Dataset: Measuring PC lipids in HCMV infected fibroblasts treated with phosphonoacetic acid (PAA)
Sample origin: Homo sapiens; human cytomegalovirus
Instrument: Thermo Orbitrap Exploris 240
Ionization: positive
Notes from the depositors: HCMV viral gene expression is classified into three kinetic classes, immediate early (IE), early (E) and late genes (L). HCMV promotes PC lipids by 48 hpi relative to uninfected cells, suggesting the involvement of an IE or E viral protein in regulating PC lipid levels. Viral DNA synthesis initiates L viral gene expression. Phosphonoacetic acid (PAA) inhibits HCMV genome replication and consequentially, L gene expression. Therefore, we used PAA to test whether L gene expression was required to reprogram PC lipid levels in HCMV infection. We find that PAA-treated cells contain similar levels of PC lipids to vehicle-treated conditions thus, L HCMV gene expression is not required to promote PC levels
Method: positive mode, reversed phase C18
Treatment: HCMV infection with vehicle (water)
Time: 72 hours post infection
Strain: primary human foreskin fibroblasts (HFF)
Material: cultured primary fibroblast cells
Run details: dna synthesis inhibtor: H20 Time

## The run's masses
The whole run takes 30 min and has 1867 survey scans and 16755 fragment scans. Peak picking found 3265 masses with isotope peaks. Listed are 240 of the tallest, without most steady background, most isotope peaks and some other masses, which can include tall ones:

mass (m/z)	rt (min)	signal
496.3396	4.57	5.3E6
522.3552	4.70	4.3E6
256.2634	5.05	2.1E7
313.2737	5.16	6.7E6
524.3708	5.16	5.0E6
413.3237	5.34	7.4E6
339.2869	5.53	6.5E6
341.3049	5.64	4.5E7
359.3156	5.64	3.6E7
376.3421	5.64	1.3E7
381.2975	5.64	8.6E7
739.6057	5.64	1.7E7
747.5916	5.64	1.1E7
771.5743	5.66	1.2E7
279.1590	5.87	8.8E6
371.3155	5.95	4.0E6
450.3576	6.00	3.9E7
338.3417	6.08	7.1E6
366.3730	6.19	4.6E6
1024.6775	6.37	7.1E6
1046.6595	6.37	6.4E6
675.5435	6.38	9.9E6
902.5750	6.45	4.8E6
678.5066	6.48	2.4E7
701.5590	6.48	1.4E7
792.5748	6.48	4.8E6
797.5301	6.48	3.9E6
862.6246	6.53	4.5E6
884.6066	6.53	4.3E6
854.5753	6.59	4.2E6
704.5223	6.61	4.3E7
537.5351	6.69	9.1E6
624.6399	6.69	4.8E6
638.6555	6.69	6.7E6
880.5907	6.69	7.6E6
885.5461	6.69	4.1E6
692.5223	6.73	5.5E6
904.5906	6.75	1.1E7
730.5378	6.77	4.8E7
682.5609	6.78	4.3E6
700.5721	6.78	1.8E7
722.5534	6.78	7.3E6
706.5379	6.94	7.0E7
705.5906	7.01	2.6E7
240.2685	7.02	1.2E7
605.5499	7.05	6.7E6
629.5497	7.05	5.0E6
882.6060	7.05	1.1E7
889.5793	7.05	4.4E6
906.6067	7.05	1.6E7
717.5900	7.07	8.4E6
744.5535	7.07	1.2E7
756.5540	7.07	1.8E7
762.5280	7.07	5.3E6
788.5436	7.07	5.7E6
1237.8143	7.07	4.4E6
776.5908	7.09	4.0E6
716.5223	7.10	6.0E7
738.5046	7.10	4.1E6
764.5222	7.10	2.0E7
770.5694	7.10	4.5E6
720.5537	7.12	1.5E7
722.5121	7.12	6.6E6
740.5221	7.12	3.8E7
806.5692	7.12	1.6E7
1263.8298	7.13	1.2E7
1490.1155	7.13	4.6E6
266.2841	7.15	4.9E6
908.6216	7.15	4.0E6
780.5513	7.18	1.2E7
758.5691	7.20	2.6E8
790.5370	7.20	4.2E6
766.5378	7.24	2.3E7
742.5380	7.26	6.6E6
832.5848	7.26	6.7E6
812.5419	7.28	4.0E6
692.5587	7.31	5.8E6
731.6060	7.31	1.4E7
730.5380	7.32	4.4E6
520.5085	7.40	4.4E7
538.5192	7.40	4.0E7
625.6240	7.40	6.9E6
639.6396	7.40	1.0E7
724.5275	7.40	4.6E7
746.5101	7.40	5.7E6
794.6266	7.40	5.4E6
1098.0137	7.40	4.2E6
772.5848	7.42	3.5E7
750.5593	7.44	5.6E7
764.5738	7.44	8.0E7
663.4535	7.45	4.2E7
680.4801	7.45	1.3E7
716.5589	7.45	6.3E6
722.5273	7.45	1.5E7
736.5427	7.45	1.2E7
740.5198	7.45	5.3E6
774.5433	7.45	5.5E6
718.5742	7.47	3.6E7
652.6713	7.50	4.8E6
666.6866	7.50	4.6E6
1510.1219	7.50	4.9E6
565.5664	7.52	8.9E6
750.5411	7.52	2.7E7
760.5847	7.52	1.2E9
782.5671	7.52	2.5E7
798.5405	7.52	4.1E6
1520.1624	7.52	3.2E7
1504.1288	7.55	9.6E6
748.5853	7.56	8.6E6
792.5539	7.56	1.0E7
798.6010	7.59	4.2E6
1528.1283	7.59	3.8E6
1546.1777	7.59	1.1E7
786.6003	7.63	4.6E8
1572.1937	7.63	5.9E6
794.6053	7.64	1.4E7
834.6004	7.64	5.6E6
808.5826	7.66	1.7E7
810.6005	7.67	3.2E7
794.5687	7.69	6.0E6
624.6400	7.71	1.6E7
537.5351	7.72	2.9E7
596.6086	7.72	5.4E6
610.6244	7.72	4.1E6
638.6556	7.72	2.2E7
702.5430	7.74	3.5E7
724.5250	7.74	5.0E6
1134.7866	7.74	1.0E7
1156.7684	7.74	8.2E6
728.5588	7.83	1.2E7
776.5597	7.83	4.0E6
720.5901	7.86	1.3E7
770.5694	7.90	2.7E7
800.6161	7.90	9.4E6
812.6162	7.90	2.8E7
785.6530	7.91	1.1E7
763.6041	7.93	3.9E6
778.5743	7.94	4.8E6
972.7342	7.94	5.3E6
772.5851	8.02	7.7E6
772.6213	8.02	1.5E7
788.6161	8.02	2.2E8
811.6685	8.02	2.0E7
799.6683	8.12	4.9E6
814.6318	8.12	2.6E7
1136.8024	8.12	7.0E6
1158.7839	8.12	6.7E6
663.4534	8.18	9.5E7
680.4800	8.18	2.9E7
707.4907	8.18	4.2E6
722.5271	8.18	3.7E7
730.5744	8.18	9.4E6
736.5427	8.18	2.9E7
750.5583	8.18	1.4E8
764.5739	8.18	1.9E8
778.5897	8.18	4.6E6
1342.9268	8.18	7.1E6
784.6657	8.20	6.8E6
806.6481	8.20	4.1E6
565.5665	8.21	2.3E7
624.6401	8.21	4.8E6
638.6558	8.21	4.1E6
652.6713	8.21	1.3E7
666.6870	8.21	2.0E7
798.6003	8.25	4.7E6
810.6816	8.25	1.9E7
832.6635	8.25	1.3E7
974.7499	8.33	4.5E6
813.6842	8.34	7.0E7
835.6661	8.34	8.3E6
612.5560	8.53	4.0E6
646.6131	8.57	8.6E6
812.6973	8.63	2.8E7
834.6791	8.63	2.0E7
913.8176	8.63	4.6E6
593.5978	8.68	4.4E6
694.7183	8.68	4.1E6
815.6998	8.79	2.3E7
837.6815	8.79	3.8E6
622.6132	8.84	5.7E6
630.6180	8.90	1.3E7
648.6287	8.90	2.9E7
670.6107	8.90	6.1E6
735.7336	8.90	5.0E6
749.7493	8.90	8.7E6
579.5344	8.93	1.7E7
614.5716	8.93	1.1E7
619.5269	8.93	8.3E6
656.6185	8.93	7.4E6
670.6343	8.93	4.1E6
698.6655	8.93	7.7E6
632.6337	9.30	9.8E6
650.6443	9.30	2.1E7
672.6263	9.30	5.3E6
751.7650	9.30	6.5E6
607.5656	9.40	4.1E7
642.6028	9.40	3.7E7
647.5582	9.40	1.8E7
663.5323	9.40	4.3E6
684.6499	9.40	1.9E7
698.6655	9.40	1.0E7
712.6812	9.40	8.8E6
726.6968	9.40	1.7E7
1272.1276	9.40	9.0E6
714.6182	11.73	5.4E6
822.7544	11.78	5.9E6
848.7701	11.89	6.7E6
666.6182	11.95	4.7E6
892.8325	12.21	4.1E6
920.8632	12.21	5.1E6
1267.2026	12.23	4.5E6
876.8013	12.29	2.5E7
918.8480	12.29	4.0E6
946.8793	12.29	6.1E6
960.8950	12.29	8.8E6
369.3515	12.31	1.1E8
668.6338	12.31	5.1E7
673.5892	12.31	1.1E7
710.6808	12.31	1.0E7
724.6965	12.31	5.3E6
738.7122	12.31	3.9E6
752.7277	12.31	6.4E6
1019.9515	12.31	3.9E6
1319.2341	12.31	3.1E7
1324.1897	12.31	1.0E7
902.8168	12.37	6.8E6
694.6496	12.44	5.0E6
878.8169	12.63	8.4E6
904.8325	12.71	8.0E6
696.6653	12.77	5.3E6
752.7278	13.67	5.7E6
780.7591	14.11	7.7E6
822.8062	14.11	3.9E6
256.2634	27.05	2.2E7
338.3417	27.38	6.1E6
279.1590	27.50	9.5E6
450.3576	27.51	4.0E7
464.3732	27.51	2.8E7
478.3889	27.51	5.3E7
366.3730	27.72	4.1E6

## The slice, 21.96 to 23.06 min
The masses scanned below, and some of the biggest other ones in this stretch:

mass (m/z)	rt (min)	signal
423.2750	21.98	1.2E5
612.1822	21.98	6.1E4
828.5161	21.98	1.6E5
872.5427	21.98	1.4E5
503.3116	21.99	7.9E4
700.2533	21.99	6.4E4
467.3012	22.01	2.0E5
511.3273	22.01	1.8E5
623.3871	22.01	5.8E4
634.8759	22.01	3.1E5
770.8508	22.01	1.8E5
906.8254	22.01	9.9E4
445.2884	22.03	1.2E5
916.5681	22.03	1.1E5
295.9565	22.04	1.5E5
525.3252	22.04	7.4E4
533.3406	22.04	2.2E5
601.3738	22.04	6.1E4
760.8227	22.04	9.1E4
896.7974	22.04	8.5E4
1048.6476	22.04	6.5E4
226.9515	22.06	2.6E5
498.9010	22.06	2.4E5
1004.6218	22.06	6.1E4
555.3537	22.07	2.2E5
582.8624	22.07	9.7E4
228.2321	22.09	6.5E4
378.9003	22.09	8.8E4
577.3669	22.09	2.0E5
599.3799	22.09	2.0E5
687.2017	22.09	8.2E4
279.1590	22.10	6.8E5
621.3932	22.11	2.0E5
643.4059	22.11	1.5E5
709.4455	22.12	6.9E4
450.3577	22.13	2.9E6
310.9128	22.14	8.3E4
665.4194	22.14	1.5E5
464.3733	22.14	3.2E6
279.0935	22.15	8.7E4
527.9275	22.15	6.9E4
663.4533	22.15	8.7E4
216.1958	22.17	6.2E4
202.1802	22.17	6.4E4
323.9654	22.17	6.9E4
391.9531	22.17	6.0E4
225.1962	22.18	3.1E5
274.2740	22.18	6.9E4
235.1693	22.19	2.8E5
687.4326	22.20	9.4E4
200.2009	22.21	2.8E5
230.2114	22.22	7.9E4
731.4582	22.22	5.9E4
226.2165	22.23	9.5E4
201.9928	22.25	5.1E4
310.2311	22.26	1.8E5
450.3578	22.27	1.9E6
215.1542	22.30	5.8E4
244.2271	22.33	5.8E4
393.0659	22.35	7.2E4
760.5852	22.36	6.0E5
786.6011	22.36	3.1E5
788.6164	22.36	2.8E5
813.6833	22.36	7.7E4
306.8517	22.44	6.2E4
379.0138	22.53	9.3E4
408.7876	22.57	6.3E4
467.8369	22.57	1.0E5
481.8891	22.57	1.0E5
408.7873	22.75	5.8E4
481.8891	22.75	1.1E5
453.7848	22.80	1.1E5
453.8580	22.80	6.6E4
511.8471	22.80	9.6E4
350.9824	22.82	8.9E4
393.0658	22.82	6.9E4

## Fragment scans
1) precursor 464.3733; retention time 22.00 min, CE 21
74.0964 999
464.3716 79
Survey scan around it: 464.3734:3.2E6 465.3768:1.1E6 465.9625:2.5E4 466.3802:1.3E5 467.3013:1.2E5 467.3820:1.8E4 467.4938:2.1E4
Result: Ion formula probably C28H50NO4+. Confidence 0.78.
Assigned peaks:
  74.0964 = C4H12N+
  464.3716 = C28H50NO4+ (precursor)

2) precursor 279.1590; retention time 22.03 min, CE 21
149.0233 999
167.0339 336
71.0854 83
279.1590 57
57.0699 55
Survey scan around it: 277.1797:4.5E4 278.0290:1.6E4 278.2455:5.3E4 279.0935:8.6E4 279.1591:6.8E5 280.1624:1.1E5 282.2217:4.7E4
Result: Composition C16H23O4+; not identified further. Confidence 1.00. Class: Benzene and substituted derivatives.
Assigned peaks:
  57.0699 = C4H9+
  71.0854 = C5H11+
  149.0233 = C8H5O3+
  167.0339 = C8H7O4+
  279.1590 = C16H23O4+ (precursor)

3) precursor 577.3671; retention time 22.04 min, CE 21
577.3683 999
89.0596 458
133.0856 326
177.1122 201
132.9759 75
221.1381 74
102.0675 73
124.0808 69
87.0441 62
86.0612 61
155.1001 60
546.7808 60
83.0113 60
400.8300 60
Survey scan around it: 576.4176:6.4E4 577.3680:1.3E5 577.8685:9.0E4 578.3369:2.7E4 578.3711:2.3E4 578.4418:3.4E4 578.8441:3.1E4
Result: No confident formula. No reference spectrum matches.

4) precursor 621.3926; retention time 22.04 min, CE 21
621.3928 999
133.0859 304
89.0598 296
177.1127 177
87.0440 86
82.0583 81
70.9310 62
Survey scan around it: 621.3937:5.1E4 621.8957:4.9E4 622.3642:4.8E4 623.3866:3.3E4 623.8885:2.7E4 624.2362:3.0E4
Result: No confident formula. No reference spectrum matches.

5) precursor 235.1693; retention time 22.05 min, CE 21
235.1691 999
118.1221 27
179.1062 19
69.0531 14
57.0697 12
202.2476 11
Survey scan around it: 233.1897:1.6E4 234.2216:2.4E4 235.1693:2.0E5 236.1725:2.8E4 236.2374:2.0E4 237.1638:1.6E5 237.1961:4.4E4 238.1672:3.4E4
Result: Ion formula probably C15H23O2+. A better scan would help confirm this.

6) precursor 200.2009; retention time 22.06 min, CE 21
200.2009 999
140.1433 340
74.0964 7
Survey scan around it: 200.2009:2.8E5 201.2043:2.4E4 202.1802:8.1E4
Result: Composition C12H26NO+; not identified further. Confidence 1.00.
Assigned peaks:
  140.1433 = C9H18N+
  200.2009 = C12H26NO+ (precursor)

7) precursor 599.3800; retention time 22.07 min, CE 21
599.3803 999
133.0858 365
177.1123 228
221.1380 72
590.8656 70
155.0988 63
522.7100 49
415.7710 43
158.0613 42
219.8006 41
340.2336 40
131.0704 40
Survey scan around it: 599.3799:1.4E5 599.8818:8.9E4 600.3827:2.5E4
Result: No confident formula. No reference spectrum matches.

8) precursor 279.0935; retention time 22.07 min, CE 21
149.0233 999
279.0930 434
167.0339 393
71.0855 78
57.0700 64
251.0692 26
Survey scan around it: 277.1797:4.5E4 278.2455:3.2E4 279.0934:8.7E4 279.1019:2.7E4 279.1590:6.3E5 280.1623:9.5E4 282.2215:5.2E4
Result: No confident formula. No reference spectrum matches. The spectrum may be mixed.

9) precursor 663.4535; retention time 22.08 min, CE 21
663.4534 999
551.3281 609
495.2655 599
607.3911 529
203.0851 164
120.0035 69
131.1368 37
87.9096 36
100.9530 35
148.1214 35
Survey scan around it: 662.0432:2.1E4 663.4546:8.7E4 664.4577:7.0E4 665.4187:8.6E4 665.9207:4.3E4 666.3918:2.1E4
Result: Likely Tris(2,4-di-tert-butylphenyl)phosphate, CC(C)(C)c1ccc(OP(=O)(Oc2ccc(C(C)(C)C)cc2C(C)(C)C)Oc2ccc(C(C)(C)C)cc2C(C)(C)C)c(C(C)(C)C)c1 or a close isomer (C42H63O4P, [M+H]+). Confidence 0.75. Class: Organic phosphoric acids and derivatives.
Assigned peaks:
  203.0851 = C16H11+
  495.2655 = C30H40O4P+
  551.3281 = C34H48O4P+
  607.3911 = C38H56O4P+
  663.4534 = C42H64O4P+ (precursor)
Possible structures for C42H63O4P [M+H]+ (probability):
  Tris(2,4-di-tert-butylphenyl)phosphate, CC(C)(C)c1ccc(OP(=O)(Oc2ccc(C(C)(C)C)cc2C(C)(C)C)Oc2ccc(C(C)(C)C)cc2C(C)(C)C)c(C(C)(C)C)c1: 0.42
  something else: 0.58

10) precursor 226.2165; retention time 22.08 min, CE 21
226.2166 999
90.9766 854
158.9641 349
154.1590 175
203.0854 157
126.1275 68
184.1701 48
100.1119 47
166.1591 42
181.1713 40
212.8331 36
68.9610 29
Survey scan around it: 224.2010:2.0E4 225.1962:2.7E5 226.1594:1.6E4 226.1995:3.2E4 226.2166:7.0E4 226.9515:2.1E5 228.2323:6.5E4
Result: Composition C14H28NO+; not identified further. A better scan would help confirm this.

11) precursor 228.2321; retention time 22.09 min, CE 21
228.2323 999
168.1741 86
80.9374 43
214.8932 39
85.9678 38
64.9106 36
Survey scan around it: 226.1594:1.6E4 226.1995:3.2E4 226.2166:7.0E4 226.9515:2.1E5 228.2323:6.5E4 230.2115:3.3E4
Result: C14H30NO+; most likely C14H29NO as [M+H]+. No structure assigned.

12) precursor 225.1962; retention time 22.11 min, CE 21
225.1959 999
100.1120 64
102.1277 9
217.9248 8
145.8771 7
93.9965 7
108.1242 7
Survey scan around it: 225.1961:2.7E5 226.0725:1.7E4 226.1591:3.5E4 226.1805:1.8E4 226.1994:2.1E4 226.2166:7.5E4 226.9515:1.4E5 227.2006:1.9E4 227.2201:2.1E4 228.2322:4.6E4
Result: [M+H]+ of C13H24N2O; best candidate, uncertain: Dicyclohexylurea, O=C(NC1CCCCC1)NC1CCCCC1. Confidence 0.52.
Assigned peaks:
  100.1120 = C6H14N+
  102.1277 = C6H16N+
  225.1959 = C13H25N2O+ (precursor)
Possible structures for C13H24N2O [M+H]+ (probability):
  Dicyclohexylurea, O=C(NC1CCCCC1)NC1CCCCC1: 0.52
  something else: 0.48

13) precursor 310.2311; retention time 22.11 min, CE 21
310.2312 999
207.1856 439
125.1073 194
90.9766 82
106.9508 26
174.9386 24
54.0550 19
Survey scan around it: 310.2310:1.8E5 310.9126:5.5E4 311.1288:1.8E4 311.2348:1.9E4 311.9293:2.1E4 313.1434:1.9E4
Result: Ion formula probably C17H32N3S+. Confidence 0.56.
Assigned peaks:
  125.1073 = C7H13N2+
  207.1856 = C13H23N2+
  310.2312 = C17H32N3S+ (precursor)
Possible structures for C17H31N3S [M+H]+ (probability):
  N,N'-dicyclohexylthiomorpholine-4-carboximidamide, C1CCC(N=C(NC2CCCCC2)N2CCSCC2)CC1: 0.46
  something else: 0.54

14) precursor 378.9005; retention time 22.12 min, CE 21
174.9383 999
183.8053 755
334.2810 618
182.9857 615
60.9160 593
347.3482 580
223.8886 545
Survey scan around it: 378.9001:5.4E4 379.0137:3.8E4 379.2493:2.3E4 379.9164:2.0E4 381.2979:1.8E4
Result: Likely inorganic or metal-containing ion. Confidence 0.65. The spectrum may be mixed.

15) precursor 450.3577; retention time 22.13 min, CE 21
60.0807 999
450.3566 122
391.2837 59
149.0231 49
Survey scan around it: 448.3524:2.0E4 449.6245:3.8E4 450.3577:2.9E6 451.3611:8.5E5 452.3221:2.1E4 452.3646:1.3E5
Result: Composition C27H48NO4+; not identified further. Confidence 0.97.
Assigned peaks:
  60.0807 = C3H10N+
  149.0231 = C8H5O3+
  391.2837 = C24H39O4+
  450.3566 = C27H48NO4+ (precursor)

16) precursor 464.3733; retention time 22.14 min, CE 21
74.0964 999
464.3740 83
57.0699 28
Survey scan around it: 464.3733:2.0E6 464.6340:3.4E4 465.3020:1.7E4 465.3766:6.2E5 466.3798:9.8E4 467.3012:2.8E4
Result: Ion formula probably C28H50NO4+. Confidence 0.71.
Assigned peaks:
  74.0964 = C4H12N+
  464.3740 = C28H50NO4+ (precursor)

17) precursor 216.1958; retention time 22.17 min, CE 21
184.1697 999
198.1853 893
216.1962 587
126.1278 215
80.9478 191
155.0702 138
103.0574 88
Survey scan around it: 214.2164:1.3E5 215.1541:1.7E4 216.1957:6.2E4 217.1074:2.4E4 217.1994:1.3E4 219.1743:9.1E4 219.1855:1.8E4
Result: C12H26NO2+; most likely C12H25NO2 as [M+H]+. No structure assigned. Confidence 0.89.
Assigned peaks:
  126.1278 = C8H16N+
  184.1697 = C11H22NO+
  198.1853 = C12H24NO+
  216.1962 = C12H26NO2+ (precursor)

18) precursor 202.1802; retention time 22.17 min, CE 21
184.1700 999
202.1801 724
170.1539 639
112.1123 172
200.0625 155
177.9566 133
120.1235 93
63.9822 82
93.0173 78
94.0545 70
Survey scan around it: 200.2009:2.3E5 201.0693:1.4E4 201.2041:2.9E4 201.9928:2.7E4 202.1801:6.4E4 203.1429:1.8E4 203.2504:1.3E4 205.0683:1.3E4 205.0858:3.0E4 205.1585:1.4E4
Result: C11H24NO2+; most likely C11H23NO2 as [M+H]+. No structure assigned. Confidence 0.96.
Assigned peaks:
  112.1123 = C7H14N+
  170.1539 = C10H20NO+
  184.1700 = C11H22NO+
  202.1801 = C11H24NO2+ (precursor)
Possible structures for C11H23NO2 [M+H]+ (probability):
  11-aminoundecanoicacid, NCCCCCCCCCCC(=O)O: 0.11
  something else: 0.89

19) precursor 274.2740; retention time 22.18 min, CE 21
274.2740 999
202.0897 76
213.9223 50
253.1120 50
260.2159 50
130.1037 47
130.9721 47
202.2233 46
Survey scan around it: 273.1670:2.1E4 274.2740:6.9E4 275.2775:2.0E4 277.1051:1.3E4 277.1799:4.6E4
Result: Ion formula probably C16H36NO2+.

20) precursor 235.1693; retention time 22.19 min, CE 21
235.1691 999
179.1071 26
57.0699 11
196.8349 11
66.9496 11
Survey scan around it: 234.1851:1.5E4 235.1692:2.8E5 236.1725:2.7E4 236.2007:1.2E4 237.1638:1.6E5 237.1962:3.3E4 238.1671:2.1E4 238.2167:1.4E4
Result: Composition C15H23O2+; not identified further. Confidence 0.96.
Assigned peaks:
  57.0699 = C4H9+
  179.1071 = C11H15O2+
  235.1691 = C15H23O2+ (precursor)
Possible structures for C15H22O2 [M+H]+ (probability):
  3,5-Di-tert-butylsalicylaldehyde, CC(C)(C)c1cc(C=O)c(O)c(C(C)(C)C)c1: 0.14
  3,5-Ditert-butyl-4-hydroxybenzaldehyde, CC(C)(C)c1cc(C=O)cc(C(C)(C)C)c1O: 0.06
  something else: 0.80

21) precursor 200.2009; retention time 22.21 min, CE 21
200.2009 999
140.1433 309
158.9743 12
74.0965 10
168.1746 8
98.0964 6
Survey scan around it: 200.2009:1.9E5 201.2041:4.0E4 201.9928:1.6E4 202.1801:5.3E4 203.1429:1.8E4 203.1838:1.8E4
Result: C12H26NO+; most likely C12H25NO as [M+H]+. No structure assigned. Confidence 0.76.
Assigned peaks:
  140.1433 = C9H18N+
  200.2009 = C12H26NO+ (precursor)

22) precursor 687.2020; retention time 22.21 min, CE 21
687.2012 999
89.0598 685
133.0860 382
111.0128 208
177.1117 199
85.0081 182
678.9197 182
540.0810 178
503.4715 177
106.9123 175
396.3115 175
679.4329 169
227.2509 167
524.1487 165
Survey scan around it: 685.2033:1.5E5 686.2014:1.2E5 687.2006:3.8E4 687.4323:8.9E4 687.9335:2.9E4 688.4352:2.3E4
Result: No confident formula. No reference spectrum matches. The spectrum may be mixed.

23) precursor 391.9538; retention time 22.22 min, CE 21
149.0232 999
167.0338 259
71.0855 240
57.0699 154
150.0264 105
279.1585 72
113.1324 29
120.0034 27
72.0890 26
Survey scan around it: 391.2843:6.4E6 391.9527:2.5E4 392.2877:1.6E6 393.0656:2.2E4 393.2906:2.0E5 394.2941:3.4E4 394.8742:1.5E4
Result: No confident formula. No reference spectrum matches. The spectrum may be mixed.

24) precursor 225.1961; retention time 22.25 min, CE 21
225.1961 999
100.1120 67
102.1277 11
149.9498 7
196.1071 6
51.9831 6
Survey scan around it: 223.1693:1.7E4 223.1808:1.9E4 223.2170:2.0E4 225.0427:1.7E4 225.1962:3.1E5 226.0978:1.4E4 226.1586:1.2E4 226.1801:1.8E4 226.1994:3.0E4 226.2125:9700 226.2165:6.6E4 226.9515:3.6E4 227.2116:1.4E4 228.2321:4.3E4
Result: C13H25N2O+; most likely C13H24N2O as [M+H]+. No structure assigned. Confidence 0.78.
Assigned peaks:
  100.1120 = C6H14N+
  102.1277 = C6H16N+
  225.1961 = C13H25N2O+ (precursor)
Possible structures for C13H24N2O [M+H]+ (probability):
  Dicyclohexylurea, O=C(NC1CCCCC1)NC1CCCCC1: 0.36
  something else: 0.64

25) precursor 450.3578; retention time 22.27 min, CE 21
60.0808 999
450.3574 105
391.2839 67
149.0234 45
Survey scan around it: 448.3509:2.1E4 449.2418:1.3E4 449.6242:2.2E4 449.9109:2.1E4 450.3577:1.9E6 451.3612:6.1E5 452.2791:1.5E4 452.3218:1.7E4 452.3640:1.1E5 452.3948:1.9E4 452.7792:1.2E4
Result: Composition C27H48NO4+; not identified further. Confidence 0.97.
Assigned peaks:
  60.0808 = C3H10N+
  149.0234 = C8H5O3+
  391.2839 = C24H39O4+
  450.3574 = C27H48NO4+ (precursor)

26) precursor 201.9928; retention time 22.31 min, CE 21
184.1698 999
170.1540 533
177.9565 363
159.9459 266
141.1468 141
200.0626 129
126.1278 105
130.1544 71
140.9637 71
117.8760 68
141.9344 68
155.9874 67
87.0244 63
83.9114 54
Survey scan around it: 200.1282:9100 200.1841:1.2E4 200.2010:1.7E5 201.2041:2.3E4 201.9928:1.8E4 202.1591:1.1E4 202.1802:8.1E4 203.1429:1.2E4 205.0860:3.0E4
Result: No confident formula. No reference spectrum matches. The spectrum may be mixed.

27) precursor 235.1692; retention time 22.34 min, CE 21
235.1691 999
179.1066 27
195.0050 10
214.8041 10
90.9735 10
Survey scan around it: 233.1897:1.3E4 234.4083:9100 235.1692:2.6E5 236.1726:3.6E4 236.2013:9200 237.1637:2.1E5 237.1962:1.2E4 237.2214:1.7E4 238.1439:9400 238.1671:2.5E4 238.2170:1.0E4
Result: Ion formula probably C15H23O2+.

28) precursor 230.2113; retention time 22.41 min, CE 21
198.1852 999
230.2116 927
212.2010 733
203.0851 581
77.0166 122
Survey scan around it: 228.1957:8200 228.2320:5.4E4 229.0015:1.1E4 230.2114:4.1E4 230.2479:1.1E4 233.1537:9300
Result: Ion formula probably C13H28NO2+. Confidence 0.78.
Assigned peaks:
  198.1852 = C12H24NO+
  212.2010 = C13H26NO+
  230.2116 = C13H28NO2+ (precursor)

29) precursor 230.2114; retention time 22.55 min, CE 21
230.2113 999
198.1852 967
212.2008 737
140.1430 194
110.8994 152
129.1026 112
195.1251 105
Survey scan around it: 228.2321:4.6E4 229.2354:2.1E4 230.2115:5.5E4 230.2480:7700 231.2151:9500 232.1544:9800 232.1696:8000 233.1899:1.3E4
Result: C13H28NO2+; most likely C13H27NO2 as [M+H]+. No structure assigned. Confidence 0.89.
Assigned peaks:
  140.1430 = C9H18N+
  198.1852 = C12H24NO+
  212.2008 = C13H26NO+
  230.2113 = C13H28NO2+ (precursor)

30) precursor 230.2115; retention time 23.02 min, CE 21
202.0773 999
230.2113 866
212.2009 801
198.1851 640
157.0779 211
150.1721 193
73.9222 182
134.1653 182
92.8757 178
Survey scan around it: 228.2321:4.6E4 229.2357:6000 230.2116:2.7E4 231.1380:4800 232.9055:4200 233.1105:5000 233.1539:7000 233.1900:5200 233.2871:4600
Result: Ion formula probably C13H28NO2+.

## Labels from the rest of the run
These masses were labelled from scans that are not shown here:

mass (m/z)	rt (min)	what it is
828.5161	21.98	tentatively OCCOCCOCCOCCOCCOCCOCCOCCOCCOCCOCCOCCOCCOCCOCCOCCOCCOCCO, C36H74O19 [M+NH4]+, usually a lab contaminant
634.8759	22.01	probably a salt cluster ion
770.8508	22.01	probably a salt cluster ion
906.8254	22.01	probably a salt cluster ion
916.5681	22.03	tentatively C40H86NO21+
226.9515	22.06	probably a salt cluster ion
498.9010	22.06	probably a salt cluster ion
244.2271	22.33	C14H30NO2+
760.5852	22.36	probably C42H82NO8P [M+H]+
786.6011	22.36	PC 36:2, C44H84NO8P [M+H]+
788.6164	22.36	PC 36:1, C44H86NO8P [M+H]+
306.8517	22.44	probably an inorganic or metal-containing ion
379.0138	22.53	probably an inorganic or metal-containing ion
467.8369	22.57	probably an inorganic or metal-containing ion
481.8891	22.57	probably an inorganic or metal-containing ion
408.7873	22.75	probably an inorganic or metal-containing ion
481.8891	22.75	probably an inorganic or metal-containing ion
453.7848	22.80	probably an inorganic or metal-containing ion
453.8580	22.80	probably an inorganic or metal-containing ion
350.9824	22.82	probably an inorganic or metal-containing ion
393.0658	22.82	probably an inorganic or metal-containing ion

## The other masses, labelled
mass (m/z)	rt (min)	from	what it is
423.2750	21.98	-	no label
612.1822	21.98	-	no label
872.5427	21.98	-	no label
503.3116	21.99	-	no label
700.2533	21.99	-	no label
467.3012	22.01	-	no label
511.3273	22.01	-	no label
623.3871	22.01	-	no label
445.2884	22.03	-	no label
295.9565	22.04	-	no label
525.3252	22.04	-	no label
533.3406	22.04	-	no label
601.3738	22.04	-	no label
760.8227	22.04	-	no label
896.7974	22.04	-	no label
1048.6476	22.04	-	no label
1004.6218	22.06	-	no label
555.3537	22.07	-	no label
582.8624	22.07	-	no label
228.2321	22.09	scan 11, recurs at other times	probably C14H29NO [M+H]+ (perhaps background, or a peak's tail)
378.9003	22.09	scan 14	probably an inorganic or metal-containing ion
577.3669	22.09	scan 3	no label
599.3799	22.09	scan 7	no label
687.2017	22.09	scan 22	no label
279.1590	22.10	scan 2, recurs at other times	C16H23O4+ (perhaps background, or a peak's tail)
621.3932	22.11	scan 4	no label
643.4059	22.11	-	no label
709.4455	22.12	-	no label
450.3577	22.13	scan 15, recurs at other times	C27H48NO4+ (perhaps background, or a peak's tail)
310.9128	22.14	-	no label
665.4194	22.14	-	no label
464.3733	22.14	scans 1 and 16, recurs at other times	tentatively C28H50NO4+ (perhaps background, or a peak's tail)
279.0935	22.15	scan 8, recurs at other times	no label (perhaps background, or a peak's tail)
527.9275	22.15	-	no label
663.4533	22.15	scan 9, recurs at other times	likely Tris(2,4-di-tert-butylphenyl)phosphate or an isomer, C42H63O4P [M+H]+, usually a lab contaminant (perhaps background, or a peak's tail)
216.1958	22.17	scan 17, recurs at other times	probably C12H25NO2 [M+H]+ (perhaps background, or a peak's tail)
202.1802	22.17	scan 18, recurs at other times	probably C11H23NO2 [M+H]+ (perhaps background, or a peak's tail)
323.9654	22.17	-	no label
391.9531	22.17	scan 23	no label
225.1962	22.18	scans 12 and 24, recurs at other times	tentatively Dicyclohexylurea, C13H24N2O [M+H]+, usually a lab contaminant (perhaps background, or a peak's tail)
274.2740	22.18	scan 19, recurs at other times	tentatively C16H36NO2+ (perhaps background, or a peak's tail)
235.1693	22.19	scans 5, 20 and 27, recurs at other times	tentatively C15H23O2+ (perhaps background, or a peak's tail)
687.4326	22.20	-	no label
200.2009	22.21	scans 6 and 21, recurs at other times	probably C12H25NO [M+H]+ (perhaps background, or a peak's tail)
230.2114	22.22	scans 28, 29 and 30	probably C13H27NO2 [M+H]+
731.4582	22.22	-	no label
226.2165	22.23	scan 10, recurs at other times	probably C14H28NO+ (perhaps background, or a peak's tail)
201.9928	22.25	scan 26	no label
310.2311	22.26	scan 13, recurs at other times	tentatively C17H32N3S+ (perhaps background, or a peak's tail)
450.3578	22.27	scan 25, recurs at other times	C27H48NO4+ (perhaps background, or a peak's tail)
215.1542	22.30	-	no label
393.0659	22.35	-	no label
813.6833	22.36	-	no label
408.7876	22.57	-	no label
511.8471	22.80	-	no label